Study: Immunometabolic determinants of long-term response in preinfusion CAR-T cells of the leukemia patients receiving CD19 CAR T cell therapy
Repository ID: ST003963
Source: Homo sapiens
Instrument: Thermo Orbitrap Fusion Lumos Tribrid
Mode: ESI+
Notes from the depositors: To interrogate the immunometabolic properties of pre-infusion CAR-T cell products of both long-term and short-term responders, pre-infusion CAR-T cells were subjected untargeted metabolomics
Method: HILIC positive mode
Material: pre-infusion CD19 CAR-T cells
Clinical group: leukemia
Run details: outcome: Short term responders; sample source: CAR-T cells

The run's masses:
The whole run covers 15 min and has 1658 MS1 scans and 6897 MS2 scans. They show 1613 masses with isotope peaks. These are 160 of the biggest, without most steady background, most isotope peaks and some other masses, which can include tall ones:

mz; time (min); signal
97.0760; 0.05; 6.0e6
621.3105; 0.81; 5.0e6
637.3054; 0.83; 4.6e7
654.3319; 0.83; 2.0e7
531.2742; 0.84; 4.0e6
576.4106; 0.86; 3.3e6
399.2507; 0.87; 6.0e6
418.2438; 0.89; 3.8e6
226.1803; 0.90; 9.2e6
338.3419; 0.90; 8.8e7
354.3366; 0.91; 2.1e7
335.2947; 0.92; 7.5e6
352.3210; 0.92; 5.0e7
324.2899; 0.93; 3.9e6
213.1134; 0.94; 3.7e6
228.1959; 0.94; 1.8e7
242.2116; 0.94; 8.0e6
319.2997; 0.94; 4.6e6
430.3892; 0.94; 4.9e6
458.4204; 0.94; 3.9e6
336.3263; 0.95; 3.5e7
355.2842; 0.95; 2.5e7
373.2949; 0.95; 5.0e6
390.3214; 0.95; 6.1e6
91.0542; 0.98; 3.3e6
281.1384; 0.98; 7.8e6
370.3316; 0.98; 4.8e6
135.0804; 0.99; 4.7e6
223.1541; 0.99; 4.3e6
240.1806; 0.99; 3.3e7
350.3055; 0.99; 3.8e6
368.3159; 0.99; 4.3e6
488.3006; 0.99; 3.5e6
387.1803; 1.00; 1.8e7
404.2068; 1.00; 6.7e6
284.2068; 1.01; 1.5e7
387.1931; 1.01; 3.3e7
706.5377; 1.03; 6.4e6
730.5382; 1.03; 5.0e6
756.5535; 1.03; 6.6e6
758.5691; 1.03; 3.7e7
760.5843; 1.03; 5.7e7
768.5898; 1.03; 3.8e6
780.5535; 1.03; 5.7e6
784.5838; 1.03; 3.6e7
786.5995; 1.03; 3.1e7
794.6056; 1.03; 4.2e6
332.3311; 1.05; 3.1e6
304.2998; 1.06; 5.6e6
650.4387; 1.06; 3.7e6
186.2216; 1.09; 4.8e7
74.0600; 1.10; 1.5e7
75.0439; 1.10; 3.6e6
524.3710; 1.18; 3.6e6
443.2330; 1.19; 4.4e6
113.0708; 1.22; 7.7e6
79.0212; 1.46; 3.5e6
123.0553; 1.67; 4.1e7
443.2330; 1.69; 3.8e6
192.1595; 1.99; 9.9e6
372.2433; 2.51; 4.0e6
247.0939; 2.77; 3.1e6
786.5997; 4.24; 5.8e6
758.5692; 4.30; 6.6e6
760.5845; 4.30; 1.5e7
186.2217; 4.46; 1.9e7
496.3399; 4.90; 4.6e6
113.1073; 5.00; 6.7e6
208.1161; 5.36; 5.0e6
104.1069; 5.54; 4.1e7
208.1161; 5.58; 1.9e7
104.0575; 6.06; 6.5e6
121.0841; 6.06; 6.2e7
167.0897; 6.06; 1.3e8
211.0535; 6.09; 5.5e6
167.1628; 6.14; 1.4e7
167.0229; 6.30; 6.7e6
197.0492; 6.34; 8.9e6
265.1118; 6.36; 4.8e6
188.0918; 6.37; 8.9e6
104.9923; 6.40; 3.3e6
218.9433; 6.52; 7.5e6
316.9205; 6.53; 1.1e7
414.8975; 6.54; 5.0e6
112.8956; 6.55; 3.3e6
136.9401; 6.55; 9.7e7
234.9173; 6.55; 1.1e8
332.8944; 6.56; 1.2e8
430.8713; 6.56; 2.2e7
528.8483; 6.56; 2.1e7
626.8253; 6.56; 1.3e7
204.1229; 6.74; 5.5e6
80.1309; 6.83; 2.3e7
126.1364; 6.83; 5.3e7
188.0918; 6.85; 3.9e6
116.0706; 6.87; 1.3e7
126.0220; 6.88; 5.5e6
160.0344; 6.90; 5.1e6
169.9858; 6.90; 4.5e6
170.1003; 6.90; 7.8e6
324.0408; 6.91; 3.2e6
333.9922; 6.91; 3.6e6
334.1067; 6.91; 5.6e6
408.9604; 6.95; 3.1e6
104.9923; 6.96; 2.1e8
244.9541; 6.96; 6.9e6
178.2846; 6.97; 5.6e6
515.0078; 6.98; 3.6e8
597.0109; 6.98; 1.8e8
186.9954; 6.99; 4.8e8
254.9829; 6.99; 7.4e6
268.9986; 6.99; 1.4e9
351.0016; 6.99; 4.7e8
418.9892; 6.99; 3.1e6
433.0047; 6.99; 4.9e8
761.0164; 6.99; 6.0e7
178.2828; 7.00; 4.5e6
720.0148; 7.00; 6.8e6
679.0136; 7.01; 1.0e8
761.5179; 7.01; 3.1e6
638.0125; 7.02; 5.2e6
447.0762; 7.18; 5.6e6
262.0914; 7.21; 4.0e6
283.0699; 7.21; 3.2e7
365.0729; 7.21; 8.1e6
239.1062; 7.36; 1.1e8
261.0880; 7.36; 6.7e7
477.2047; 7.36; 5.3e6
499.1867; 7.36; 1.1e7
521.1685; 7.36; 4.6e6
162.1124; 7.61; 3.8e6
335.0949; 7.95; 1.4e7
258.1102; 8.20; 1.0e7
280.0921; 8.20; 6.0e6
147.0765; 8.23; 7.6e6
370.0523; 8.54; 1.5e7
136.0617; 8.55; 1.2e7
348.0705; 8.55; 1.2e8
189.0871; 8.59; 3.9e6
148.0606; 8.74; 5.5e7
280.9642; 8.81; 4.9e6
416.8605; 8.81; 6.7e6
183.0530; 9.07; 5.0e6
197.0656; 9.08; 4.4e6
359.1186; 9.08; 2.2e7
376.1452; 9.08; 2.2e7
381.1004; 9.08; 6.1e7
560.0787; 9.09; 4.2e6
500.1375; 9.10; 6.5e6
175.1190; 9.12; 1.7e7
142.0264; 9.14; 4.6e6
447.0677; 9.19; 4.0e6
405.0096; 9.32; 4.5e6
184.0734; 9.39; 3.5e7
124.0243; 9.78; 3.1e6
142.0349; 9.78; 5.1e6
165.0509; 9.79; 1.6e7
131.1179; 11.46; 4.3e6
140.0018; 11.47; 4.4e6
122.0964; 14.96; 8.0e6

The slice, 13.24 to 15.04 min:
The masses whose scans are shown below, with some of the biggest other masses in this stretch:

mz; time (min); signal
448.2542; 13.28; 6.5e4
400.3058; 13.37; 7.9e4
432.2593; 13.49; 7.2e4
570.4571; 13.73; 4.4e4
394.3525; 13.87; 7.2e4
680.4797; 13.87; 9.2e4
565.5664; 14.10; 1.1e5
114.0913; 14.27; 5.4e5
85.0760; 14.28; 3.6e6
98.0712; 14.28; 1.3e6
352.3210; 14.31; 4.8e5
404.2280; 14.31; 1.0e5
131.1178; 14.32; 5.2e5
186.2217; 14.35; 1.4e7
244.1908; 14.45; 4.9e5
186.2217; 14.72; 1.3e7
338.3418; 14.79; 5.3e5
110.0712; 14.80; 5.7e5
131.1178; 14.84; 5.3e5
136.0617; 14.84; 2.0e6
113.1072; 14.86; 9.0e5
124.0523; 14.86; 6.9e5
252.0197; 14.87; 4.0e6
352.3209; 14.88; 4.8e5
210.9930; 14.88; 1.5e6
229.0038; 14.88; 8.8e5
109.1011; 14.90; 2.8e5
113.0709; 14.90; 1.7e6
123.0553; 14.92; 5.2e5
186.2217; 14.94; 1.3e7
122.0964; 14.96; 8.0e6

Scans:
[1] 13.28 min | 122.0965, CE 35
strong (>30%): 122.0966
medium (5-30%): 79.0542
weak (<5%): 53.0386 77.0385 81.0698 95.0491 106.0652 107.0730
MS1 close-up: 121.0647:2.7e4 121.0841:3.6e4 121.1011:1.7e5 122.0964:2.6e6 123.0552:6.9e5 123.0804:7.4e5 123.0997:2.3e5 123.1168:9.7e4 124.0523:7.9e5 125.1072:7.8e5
Ion formula C8H12N+; adduct and structure open. Confidence 1.00.
Peaks: 122.0966 precursor; 107.0730 C7H9N+•; 106.0652 C7H8N+ loss of CH4; 81.0698 C6H9+ loss of C2H3N; 79.0542 C6H7+ loss of C2H5N; 77.0385 C6H5+ loss of C2H7N; 53.0386 C4H5+ loss of C4H7N

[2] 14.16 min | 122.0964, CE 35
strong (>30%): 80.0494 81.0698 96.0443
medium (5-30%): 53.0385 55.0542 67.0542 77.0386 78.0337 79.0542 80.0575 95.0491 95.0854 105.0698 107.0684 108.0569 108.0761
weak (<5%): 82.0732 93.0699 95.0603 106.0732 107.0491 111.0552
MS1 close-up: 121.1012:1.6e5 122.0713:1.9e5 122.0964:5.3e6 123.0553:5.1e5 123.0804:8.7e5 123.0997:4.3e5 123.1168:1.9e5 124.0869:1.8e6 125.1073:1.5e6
Ion formula C8H12N+; adduct and structure open. Confidence 0.97.
Peaks: 105.0698 C8H9+ loss of NH3; 95.0854 C7H11+ loss of HCN; 93.0699 C7H9+ loss of CH3N; 81.0698 C6H9+ loss of C2H3N; 80.0494 C5H6N+ loss of C3H6; 79.0542 C6H7+ loss of C2H5N; 78.0337 C5H4N+ loss of C3H8; 77.0386 C6H5+ loss of C2H7N; 67.0542 C5H7+ loss of C3H5N; 55.0542 C4H7+ loss of C4H5N; 53.0385 C4H5+ loss of C4H7N

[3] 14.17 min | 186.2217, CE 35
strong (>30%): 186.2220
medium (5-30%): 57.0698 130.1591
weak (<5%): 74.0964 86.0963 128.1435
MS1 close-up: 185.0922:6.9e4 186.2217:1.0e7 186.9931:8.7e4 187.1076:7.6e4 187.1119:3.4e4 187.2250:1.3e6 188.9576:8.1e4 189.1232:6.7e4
[M+H]+, C12H27N, CCCCN(CCCC)CCCC, Tributylamine [level 2].
Peaks: 186.2220 precursor; 130.1591 C8H20N+ (piece *N(CCCC)CCCC); 128.1435 C8H18N+ (piece *N(CCCC)CCCC); 86.0963 C5H12N+; 74.0964 C4H12N+; 57.0698 C4H9+ (piece *CCCC)

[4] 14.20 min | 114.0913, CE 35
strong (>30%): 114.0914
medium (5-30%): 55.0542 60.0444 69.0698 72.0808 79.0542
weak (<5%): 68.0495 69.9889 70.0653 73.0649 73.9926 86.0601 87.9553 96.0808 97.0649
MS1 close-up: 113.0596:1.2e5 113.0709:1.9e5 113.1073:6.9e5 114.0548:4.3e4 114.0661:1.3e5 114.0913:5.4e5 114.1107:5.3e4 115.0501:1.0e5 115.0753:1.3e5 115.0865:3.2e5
Ion formula C6H12NO+; adduct and structure open. Confidence 1.00.
Peaks: 114.0914 precursor; 97.0649 C6H9O+ loss of NH3; 96.0808 C6H10N+ loss of H2O; 86.0601 C4H8NO+ loss of C2H4; 79.0542 C6H7+ loss of H2O + NH3; 73.0649 C4H9O+ loss of C2H3N; 72.0808 C4H10N+ loss of C2H2O; 70.0653 C4H8N+ loss of C2H4O; 69.0698 C5H9+ loss of CH3NO; 68.0495 C4H6N+ loss of C2H6O; 60.0444 C2H6NO+ loss of C4H6; 55.0542 C4H7+ loss of C2H5NO

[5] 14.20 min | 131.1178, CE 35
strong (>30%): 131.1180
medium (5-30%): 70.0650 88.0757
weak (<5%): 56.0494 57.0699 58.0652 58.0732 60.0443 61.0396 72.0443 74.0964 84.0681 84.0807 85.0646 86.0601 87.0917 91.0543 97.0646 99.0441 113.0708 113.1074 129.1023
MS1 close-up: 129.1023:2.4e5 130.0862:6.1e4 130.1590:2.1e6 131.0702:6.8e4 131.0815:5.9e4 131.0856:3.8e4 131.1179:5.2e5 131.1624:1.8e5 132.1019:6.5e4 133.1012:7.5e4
Ion formula C6H15N2O+; adduct and structure open. May be an in-source fragment. Confidence 1.00.
Peaks: 131.1180 precursor; 113.1074 C6H13N2+ loss of H2O; 88.0757 C4H10NO+ loss of C2H5N; 87.0917 C4H11N2+ loss of C2H4O; 86.0601 C4H8NO+ loss of C2H7N; 85.0646 C5H9O+ loss of CH6N2; 84.0807 C5H10N+ loss of CH5NO; 74.0964 C4H12N+ loss of C2H3NO; 72.0443 C3H6NO+ loss of C3H9N; 70.0650 C4H8N+ loss of C2H7NO; 60.0443 C2H6NO+ loss of C4H9N; 58.0652 C3H8N+ loss of C3H7NO; 57.0699 C4H9+ loss of C2H6N2O; 56.0494 C3H6N+ loss of C3H9NO

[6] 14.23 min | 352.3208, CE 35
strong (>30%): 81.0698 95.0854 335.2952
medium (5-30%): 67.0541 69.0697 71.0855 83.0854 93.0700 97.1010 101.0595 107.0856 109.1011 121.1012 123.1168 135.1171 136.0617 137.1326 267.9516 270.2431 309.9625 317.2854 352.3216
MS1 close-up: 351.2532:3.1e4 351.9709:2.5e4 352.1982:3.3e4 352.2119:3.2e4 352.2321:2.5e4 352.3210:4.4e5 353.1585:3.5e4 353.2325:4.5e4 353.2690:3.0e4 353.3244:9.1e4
Ion formula C22H42NO2+; adduct and structure open. Confidence 1.00.
Peaks: 352.3216 precursor; 335.2952 C22H39O2+ loss of NH3; 270.2431 C16H32NO2+ loss of C6H10; 137.1326 C10H17+; 135.1171 C10H15+; 123.1168 C9H15+; 121.1012 C9H13+; 109.1011 C8H13+; 107.0856 C8H11+; 101.0595 C5H9O2+; 97.1010 C7H13+; 95.0854 C7H11+; 93.0700 C7H9+; 83.0854 C6H11+; 81.0698 C6H9+; 71.0855 C5H11+; 69.0697 C5H9+; 67.0541 C5H7+

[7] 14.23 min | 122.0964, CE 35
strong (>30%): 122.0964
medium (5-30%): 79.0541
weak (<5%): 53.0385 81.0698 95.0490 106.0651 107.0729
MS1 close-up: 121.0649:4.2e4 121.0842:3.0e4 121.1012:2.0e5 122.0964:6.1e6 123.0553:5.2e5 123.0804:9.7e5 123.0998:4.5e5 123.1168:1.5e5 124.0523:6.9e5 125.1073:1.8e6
Ion formula C8H12N+; adduct and structure open. Confidence 1.00. Class: Pyridines and derivatives.
Peaks: 122.0964 precursor; 107.0729 C7H9N+•; 106.0651 C7H8N+ loss of CH4; 81.0698 C6H9+ loss of C2H3N; 79.0541 C6H7+ loss of C2H5N; 53.0385 C4H5+ loss of C4H7N

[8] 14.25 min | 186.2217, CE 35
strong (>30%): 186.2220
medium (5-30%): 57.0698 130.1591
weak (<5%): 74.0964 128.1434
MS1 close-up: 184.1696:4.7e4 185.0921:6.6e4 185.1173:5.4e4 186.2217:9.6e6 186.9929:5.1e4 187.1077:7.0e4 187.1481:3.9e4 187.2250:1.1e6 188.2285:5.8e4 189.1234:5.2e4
Tributylamine, C12H27N, [M+H]+, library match (level 2). SMILES CCCCN(CCCC)CCCC.
Peaks: 186.2220 precursor; 130.1591 C8H20N+ (piece *N(CCCC)CCCC); 128.1434 C8H18N+ (piece *N(CCCC)CCCC); 74.0964 C4H12N+; 57.0698 C4H9+ (piece *CCCC)

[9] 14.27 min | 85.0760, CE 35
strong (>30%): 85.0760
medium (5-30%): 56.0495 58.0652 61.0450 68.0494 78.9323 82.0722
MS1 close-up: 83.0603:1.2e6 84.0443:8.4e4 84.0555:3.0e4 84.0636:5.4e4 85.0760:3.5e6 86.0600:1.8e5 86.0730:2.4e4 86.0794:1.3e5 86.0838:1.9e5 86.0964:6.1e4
Ion formula C4H9N2+; adduct and structure open. May be an in-source fragment. Confidence 1.00.
Peaks: 85.0760 precursor; 68.0494 C4H6N+ loss of NH3; 58.0652 C3H8N+ loss of HCN; 56.0495 C3H6N+ loss of CH3N

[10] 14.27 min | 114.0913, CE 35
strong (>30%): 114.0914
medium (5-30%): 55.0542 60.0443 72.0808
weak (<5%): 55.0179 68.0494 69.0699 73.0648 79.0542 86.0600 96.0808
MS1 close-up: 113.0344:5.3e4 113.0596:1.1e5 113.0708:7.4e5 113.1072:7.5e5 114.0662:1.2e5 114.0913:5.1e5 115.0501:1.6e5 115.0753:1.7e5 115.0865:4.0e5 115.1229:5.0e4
Ion formula C6H12NO+; adduct and structure open. Confidence 1.00.
Peaks: 114.0914 precursor; 96.0808 C6H10N+ loss of H2O; 86.0600 C4H8NO+ loss of C2H4; 79.0542 C6H7+ loss of H2O + NH3; 73.0648 C4H9O+ loss of C2H3N; 72.0808 C4H10N+ loss of C2H2O; 69.0699 C5H9+ loss of CH3NO; 68.0494 C4H6N+ loss of C2H6O; 60.0443 C2H6NO+ loss of C4H6; 55.0542 C4H7+ loss of C2H5NO; 55.0179 C3H3O+ loss of C3H9N

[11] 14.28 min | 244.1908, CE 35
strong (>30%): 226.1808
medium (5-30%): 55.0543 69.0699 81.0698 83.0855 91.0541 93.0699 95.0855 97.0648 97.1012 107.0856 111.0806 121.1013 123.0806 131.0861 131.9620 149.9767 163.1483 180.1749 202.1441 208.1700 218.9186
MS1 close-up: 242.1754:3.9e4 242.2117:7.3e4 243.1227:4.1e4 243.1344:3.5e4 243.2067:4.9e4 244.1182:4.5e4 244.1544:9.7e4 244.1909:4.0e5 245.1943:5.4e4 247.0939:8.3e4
Likely formula C13H25NO3 ([M+H]+, ion C13H26NO3+). Confidence 0.94.
Ranked candidates for C13H25NO3 [M+H]+: 13-amino-13-oxotridecanoic acid, NC(=O)CCCCCCCCCCCC(=O)O (in silico), p=0.21; none of these, p=0.79
Peaks: 226.1808 C13H24NO2+ loss of H2O; 208.1700 C13H22NO+ loss of 2 H2O; 202.1441 C10H20NO3+ loss of C3H6; 180.1749 C12H22N+ loss of CH2O2 + H2O; 163.1483 C12H19+; 131.0861 C10H11+; 123.0806 C8H11O+; 121.1013 C9H13+; 111.0806 C7H11O+; 107.0856 C8H11+; 97.1012 C7H13+; 97.0648 C6H9O+; 95.0855 C7H11+; 93.0699 C7H9+; 91.0541 C7H7+; 83.0855 C6H11+; 81.0698 C6H9+; 69.0699 C5H9+; 55.0543 C4H7+

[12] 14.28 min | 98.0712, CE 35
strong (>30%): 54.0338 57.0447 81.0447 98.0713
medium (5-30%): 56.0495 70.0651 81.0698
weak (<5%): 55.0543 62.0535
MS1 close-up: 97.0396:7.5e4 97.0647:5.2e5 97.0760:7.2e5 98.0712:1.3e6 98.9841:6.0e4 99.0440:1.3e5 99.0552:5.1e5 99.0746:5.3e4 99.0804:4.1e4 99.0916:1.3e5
Ion formula C4H8N3+; adduct and structure open. Confidence 1.00.
Peaks: 98.0713 precursor; 81.0447 C4H5N2+ loss of NH3; 57.0447 C2H5N2+ loss of C2H3N; 56.0495 C3H6N+ loss of CH2N2; 54.0338 C3H4N+ loss of CH4N2

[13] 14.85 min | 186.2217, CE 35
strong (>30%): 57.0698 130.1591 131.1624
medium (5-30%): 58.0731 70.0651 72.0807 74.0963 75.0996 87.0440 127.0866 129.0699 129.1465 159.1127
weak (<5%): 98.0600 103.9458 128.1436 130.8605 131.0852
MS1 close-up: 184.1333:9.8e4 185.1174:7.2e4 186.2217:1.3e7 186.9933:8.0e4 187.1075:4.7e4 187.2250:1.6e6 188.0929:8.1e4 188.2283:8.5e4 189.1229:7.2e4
Ion formula C12H28N+; adduct and structure open. Much of the strong signal is not assigned to this ion.

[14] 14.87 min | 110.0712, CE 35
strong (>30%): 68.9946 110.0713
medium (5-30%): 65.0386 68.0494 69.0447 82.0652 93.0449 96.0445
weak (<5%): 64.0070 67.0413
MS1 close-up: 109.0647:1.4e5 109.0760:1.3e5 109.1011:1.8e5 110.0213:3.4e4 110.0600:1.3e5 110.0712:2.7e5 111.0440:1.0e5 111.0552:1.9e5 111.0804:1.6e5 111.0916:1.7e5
Ion formula C5H8N3+; adduct and structure open.

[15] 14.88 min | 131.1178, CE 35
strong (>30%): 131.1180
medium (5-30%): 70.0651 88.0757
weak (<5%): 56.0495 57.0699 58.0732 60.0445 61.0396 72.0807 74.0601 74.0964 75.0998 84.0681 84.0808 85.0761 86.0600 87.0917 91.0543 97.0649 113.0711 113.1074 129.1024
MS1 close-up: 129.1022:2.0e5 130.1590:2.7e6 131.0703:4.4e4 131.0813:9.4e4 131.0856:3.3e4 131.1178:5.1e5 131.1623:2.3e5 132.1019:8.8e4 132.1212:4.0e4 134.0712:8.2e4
[M+H]+ of C6H14N2O, probably 1-Piperazineethanol, OCCN1CCNCC1. Confidence 0.87. Class: Diazinanes.
Ranked candidates for C6H14N2O [M+H]+: 1-Piperazineethanol, OCCN1CCNCC1, p=0.87; none of these, p=0.13
Peaks: 131.1180 precursor; 113.1074 C6H13N2+ loss of H2O; 88.0757 C4H10NO+ loss of C2H5N; 87.0917 C4H11N2+ loss of C2H4O; 86.0600 C4H8NO+ loss of C2H7N; 85.0761 C4H9N2+ loss of C2H6O; 84.0808 C5H10N+ loss of CH5NO; 74.0964 C4H12N+ loss of C2H3NO; 74.0601 C3H8NO+ loss of C3H7N; 72.0807 C4H10N+ loss of C2H5NO; 70.0651 C4H8N+ loss of C2H7NO; 60.0445 C2H6NO+ loss of C4H9N; 57.0699 C4H9+ loss of C2H6N2O; 56.0495 C3H6N+ loss of C3H9NO

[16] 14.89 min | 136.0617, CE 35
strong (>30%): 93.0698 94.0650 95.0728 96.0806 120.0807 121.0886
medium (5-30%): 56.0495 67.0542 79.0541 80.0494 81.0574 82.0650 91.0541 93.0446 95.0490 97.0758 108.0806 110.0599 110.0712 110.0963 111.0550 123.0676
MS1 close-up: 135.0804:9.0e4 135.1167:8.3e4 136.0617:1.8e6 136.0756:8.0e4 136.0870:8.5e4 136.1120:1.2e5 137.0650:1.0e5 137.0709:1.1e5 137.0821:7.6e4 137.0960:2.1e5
Ion formula C5H6N5+; adduct and structure open. This scan alone may not settle the call. Much of the strong signal is not assigned to this ion.

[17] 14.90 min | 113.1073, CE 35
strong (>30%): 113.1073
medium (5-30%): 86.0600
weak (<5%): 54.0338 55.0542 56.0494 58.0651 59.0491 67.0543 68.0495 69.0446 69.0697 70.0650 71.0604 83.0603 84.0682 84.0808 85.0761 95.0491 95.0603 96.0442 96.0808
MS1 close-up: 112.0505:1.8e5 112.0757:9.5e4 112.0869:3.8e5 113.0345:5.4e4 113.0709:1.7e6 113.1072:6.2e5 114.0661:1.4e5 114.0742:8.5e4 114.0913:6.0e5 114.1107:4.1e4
Ion formula C6H13N2+; adduct and structure open. Confidence 1.00. The spectrum may be mixed.
Peaks: 113.1073 precursor; 96.0808 C6H10N+ loss of NH3; 85.0761 C4H9N2+ loss of C2H4; 84.0808 C5H10N+ loss of CH3N; 83.0603 C4H7N2+ loss of C2H6; 71.0604 C3H7N2+ loss of C3H6; 70.0650 C4H8N+ loss of C2H5N; 69.0697 C5H9+ loss of CH4N2; 69.0446 C3H5N2+ loss of C3H8; 68.0495 C4H6N+ loss of C2H7N; 67.0543 C5H7+ loss of CH6N2; 58.0651 C3H8N+ loss of C3H5N; 56.0494 C3H6N+ loss of C3H7N; 55.0542 C4H7+ loss of C2H6N2; 54.0338 C3H4N+ loss of C3H9N

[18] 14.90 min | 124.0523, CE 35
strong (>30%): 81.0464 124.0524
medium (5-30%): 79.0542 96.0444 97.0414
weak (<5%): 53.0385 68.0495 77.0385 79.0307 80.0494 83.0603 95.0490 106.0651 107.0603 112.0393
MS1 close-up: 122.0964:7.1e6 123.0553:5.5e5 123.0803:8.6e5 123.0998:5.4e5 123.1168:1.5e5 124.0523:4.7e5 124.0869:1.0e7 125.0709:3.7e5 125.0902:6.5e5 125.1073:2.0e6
Neutral losses: HNCO to 81.0464. Fragments with one fitting formula: 96.0444 C5H6NO+, 95.0490 C6H7O+, 80.0494 C5H6N+, 79.0542 C6H7+, 53.0385 C4H5+. The spectrum may be mixed.

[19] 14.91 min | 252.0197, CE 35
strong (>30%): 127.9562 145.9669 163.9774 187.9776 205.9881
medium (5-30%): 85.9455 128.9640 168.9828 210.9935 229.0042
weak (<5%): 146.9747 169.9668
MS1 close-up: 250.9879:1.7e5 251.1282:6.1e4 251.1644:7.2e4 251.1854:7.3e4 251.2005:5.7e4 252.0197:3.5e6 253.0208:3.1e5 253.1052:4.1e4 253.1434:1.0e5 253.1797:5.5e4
Reads as inorganic or metal-containing ion. Confidence 0.80.

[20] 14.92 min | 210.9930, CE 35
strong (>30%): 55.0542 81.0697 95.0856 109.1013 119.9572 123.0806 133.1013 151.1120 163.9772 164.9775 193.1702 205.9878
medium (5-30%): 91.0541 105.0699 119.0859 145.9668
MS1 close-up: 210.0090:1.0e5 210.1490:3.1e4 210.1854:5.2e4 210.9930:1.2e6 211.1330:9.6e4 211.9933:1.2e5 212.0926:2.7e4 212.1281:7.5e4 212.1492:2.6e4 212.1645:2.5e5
Reads as inorganic or metal-containing ion. This scan alone may not settle the call. Confidence 0.78.

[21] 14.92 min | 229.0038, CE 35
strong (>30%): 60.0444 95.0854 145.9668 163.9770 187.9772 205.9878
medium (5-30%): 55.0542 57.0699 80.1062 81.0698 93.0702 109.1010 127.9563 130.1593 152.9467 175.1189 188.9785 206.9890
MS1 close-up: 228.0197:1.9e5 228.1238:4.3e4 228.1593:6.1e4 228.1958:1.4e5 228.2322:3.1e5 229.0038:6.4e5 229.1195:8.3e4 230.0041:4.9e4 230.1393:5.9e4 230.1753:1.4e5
Reads as inorganic or metal-containing ion. This scan alone may not settle the call. Confidence 0.78.

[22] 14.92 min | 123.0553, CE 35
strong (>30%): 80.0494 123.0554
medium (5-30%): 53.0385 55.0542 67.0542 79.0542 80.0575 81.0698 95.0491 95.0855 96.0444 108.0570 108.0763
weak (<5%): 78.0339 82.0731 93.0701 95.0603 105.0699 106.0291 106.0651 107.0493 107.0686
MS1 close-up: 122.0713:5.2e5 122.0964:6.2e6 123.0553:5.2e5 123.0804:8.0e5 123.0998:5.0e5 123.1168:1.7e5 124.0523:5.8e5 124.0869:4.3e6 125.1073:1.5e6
[M+H]+ of C6H6N2O; best candidate, uncertain: Nicotinamide, NC(=O)c1cccnc1. Confidence 0.51. The spectrum may be mixed.
Ranked candidates for C6H6N2O [M+H]+: Nicotinamide, NC(=O)c1cccnc1, p=0.51; none of these, p=0.49
Peaks: 123.0554 precursor; 106.0291 C6H4NO+ loss of NH3; 96.0444 C5H6NO+ loss of HCN; 95.0603 C5H7N2+ loss of CO; 80.0494 C5H6N+ loss of HNCO; 78.0339 C5H4N+ loss of CH3NO; 67.0542 C5H7+ loss of CN2O; 55.0542 C4H7+ loss of C2N2O; 53.0385 C4H5+ loss of C2H2N2O

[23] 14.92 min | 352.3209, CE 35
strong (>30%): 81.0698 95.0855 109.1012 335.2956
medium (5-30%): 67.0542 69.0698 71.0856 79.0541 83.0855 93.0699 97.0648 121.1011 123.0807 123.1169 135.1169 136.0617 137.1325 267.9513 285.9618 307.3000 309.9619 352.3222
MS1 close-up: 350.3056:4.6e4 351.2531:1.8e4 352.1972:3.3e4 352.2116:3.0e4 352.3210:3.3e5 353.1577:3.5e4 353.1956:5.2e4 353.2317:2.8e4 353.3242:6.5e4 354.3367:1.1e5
Ion formula C22H42NO2+; adduct and structure open. Confidence 1.00.
Peaks: 352.3222 precursor; 307.3000 C21H39O+ loss of CH3NO; 137.1325 C10H17+; 135.1169 C10H15+; 123.1169 C9H15+; 123.0807 C8H11O+; 121.1011 C9H13+; 109.1012 C8H13+; 97.0648 C6H9O+; 95.0855 C7H11+; 93.0699 C7H9+; 83.0855 C6H11+; 81.0698 C6H9+; 79.0541 C6H7+; 71.0856 C5H11+; 69.0698 C5H9+; 67.0542 C5H7+

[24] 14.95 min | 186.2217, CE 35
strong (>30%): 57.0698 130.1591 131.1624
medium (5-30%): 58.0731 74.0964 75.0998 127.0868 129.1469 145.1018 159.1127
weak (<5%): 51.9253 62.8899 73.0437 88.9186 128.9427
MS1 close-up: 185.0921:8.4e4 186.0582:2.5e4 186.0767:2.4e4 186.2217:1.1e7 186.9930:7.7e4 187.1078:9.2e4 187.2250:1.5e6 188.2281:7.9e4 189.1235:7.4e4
Ion formula C12H28N+; adduct and structure open. Much of the strong signal is not assigned to this ion.

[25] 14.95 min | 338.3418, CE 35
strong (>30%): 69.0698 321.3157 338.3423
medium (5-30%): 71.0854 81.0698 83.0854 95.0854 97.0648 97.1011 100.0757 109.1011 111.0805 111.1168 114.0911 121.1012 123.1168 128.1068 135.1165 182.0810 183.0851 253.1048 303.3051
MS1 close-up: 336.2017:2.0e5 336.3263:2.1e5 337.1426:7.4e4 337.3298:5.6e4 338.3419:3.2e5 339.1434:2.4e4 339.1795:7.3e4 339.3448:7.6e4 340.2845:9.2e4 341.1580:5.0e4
Likely formula C22H43NO ([M+H]+, ion C22H44NO+). Confidence 0.89.
Peaks: 338.3423 precursor; 321.3157 C22H41O+ loss of NH3; 303.3051 C22H39+ loss of H2O + NH3; 135.1165 C10H15+; 128.1068 C7H14NO+; 123.1168 C9H15+; 121.1012 C9H13+; 114.0911 C6H12NO+; 111.1168 C8H15+; 111.0805 C7H11O+; 109.1011 C8H13+; 100.0757 C5H10NO+; 97.1011 C7H13+; 97.0648 C6H9O+; 95.0854 C7H11+; 83.0854 C6H11+; 81.0698 C6H9+; 71.0854 C5H11+; 69.0698 C5H9+

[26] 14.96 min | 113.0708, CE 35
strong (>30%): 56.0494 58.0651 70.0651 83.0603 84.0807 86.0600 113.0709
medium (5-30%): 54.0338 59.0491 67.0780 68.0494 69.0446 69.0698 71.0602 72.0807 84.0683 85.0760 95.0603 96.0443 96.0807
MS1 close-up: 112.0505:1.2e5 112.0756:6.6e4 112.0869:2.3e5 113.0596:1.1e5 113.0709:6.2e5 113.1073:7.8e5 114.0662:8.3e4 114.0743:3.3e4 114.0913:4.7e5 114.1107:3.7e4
Likely formula C5H8N2O ([M+H]+, ion C5H9N2O+). Confidence 0.83. The spectrum may be mixed.
Peaks: 113.0709 precursor; 96.0443 C5H6NO+ loss of NH3; 95.0603 C5H7N2+ loss of H2O; 86.0600 C4H8NO+ loss of HCN; 85.0760 C4H9N2+ loss of CO; 83.0603 C4H7N2+ loss of CH2O; 71.0602 C3H7N2+ loss of C2H2O; 70.0651 C4H8N+ loss of HNCO; 69.0446 C3H5N2+ loss of C2H4O; 68.0494 C4H6N+ loss of CH3NO; 59.0491 C3H7O+ loss of C2H2N2; 58.0651 C3H8N+ loss of C2HNO; 56.0494 C3H6N+ loss of C2H3NO; 54.0338 C3H4N+ loss of C2H5NO

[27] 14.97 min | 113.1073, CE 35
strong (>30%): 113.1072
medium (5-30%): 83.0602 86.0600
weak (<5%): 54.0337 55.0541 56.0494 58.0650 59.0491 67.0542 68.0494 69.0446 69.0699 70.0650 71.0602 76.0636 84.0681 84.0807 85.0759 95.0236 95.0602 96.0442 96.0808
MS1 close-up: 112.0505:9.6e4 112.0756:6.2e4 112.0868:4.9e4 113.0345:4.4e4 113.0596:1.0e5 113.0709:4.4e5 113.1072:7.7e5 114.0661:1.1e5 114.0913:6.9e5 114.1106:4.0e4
Ion formula C6H13N2+; adduct and structure open. Confidence 1.00.
Peaks: 113.1072 precursor; 96.0808 C6H10N+ loss of NH3; 85.0759 C4H9N2+ loss of C2H4; 84.0807 C5H10N+ loss of CH3N; 83.0602 C4H7N2+ loss of C2H6; 71.0602 C3H7N2+ loss of C3H6; 70.0650 C4H8N+ loss of C2H5N; 69.0699 C5H9+ loss of CH4N2; 69.0446 C3H5N2+ loss of C3H8; 68.0494 C4H6N+ loss of C2H7N; 67.0542 C5H7+ loss of CH6N2; 58.0650 C3H8N+ loss of C3H5N; 56.0494 C3H6N+ loss of C3H7N; 55.0541 C4H7+ loss of C2H6N2; 54.0337 C3H4N+ loss of C3H9N

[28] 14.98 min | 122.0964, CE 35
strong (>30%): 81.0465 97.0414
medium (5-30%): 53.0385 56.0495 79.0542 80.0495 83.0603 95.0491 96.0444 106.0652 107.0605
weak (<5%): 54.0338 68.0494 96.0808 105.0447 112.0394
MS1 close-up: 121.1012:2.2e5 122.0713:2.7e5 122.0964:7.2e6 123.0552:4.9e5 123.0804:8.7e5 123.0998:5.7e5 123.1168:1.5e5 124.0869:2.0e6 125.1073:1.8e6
Ion formula C8H12N+; adduct and structure open. This scan alone may not settle the call. Much of the strong signal is not assigned to this ion.

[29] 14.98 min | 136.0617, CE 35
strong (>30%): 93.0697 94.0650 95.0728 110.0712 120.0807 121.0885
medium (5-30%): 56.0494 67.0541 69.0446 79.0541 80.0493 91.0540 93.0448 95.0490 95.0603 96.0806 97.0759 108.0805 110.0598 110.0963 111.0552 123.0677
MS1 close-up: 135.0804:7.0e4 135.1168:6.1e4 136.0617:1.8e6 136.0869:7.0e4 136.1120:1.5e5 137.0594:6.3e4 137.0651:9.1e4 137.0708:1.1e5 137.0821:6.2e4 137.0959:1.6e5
Ion formula C5H6N5+; adduct and structure open. This scan alone may not settle the call. Much of the strong signal is not assigned to this ion.

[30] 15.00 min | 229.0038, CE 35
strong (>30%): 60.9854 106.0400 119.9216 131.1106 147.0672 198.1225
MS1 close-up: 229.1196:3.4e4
Reads as inorganic or metal-containing ion. This scan alone may not settle the call. Confidence 0.78.

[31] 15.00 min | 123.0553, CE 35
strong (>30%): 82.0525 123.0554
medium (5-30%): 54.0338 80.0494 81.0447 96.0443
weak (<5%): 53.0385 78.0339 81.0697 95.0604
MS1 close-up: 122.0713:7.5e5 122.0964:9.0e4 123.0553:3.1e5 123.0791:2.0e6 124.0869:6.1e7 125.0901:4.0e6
Tentatively Nicotinamide, NC(=O)c1cccnc1 or a related isomer (C6H6N2O, [M+H]+). Confidence 0.68. Class: Pyridines and derivatives. The spectrum may be mixed.
Ranked candidates for C6H6N2O [M+H]+: Nicotinamide, NC(=O)c1cccnc1, p=0.44; none of these, p=0.56
Peaks: 123.0554 precursor; 96.0443 C5H6NO+ loss of HCN; 95.0604 C5H7N2+ loss of CO; 81.0447 C4H5N2+ loss of C2H2O; 80.0494 C5H6N+ loss of HNCO; 54.0338 C3H4N+ loss of C3H3NO

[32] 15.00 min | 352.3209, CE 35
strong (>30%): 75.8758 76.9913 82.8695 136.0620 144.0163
Best ion formula, uncertain: C22H42NO2+. Much of the strong signal is not assigned to this ion.

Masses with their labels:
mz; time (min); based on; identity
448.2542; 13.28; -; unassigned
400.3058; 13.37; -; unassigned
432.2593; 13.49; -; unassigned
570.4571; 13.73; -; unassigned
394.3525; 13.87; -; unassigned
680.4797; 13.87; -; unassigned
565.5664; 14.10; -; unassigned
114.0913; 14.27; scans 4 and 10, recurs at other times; C6H12NO+ (perhaps background, or a peak's tail)
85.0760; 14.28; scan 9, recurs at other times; C4H9N2+ (perhaps background, or a peak's tail)
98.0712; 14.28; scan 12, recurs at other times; C4H8N3+ (perhaps background, or a peak's tail)
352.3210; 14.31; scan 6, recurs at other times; C22H42NO2+ (perhaps background, or a peak's tail)
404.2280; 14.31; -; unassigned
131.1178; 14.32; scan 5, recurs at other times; C6H15N2O+ (perhaps background, or a peak's tail)
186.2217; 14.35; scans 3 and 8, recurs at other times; putatively Tributylamine, C12H27N [M+H]+, usually a lab contaminant (perhaps background, or a peak's tail)
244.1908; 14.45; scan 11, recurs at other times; probably C13H25NO3 [M+H]+ (perhaps background, or a peak's tail)
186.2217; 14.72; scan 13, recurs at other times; probably C12H28N+ (the spectrum may be mixed) (perhaps background, or a peak's tail)
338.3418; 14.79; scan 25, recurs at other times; probably C22H43NO [M+H]+ (perhaps background, or a peak's tail)
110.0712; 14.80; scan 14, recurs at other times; probably C5H8N3+ (perhaps background, or a peak's tail)
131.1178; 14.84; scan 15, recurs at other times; likely 1-Piperazineethanol, C6H14N2O [M+H]+, usually a lab contaminant (perhaps background, or a peak's tail)
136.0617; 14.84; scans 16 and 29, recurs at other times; probably C5H6N5+ (the spectrum may be mixed) (perhaps background, or a peak's tail)
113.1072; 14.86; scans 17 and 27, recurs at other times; C6H13N2+ (the spectrum may be mixed) (perhaps background, or a peak's tail)
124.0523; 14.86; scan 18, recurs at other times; unassigned (perhaps background, or a peak's tail)
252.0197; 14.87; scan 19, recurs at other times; probably an inorganic or metal-containing ion (perhaps background, or a peak's tail)
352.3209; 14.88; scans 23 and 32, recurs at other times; C22H42NO2+ (perhaps background, or a peak's tail)
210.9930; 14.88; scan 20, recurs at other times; probably an inorganic or metal-containing ion (perhaps background, or a peak's tail)
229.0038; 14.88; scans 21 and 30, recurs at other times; probably an inorganic or metal-containing ion (perhaps background, or a peak's tail)
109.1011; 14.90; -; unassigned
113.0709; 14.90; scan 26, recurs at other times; probably C5H8N2O [M+H]+ (the spectrum may be mixed) (perhaps background, or a peak's tail)
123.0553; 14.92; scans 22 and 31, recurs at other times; tentatively Nicotinamide, C6H6N2O [M+H]+ (the spectrum may be mixed) (perhaps background, or a peak's tail)
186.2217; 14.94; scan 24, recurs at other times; probably C12H28N+ (the spectrum may be mixed) (perhaps background, or a peak's tail)
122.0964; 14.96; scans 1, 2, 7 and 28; C8H12N+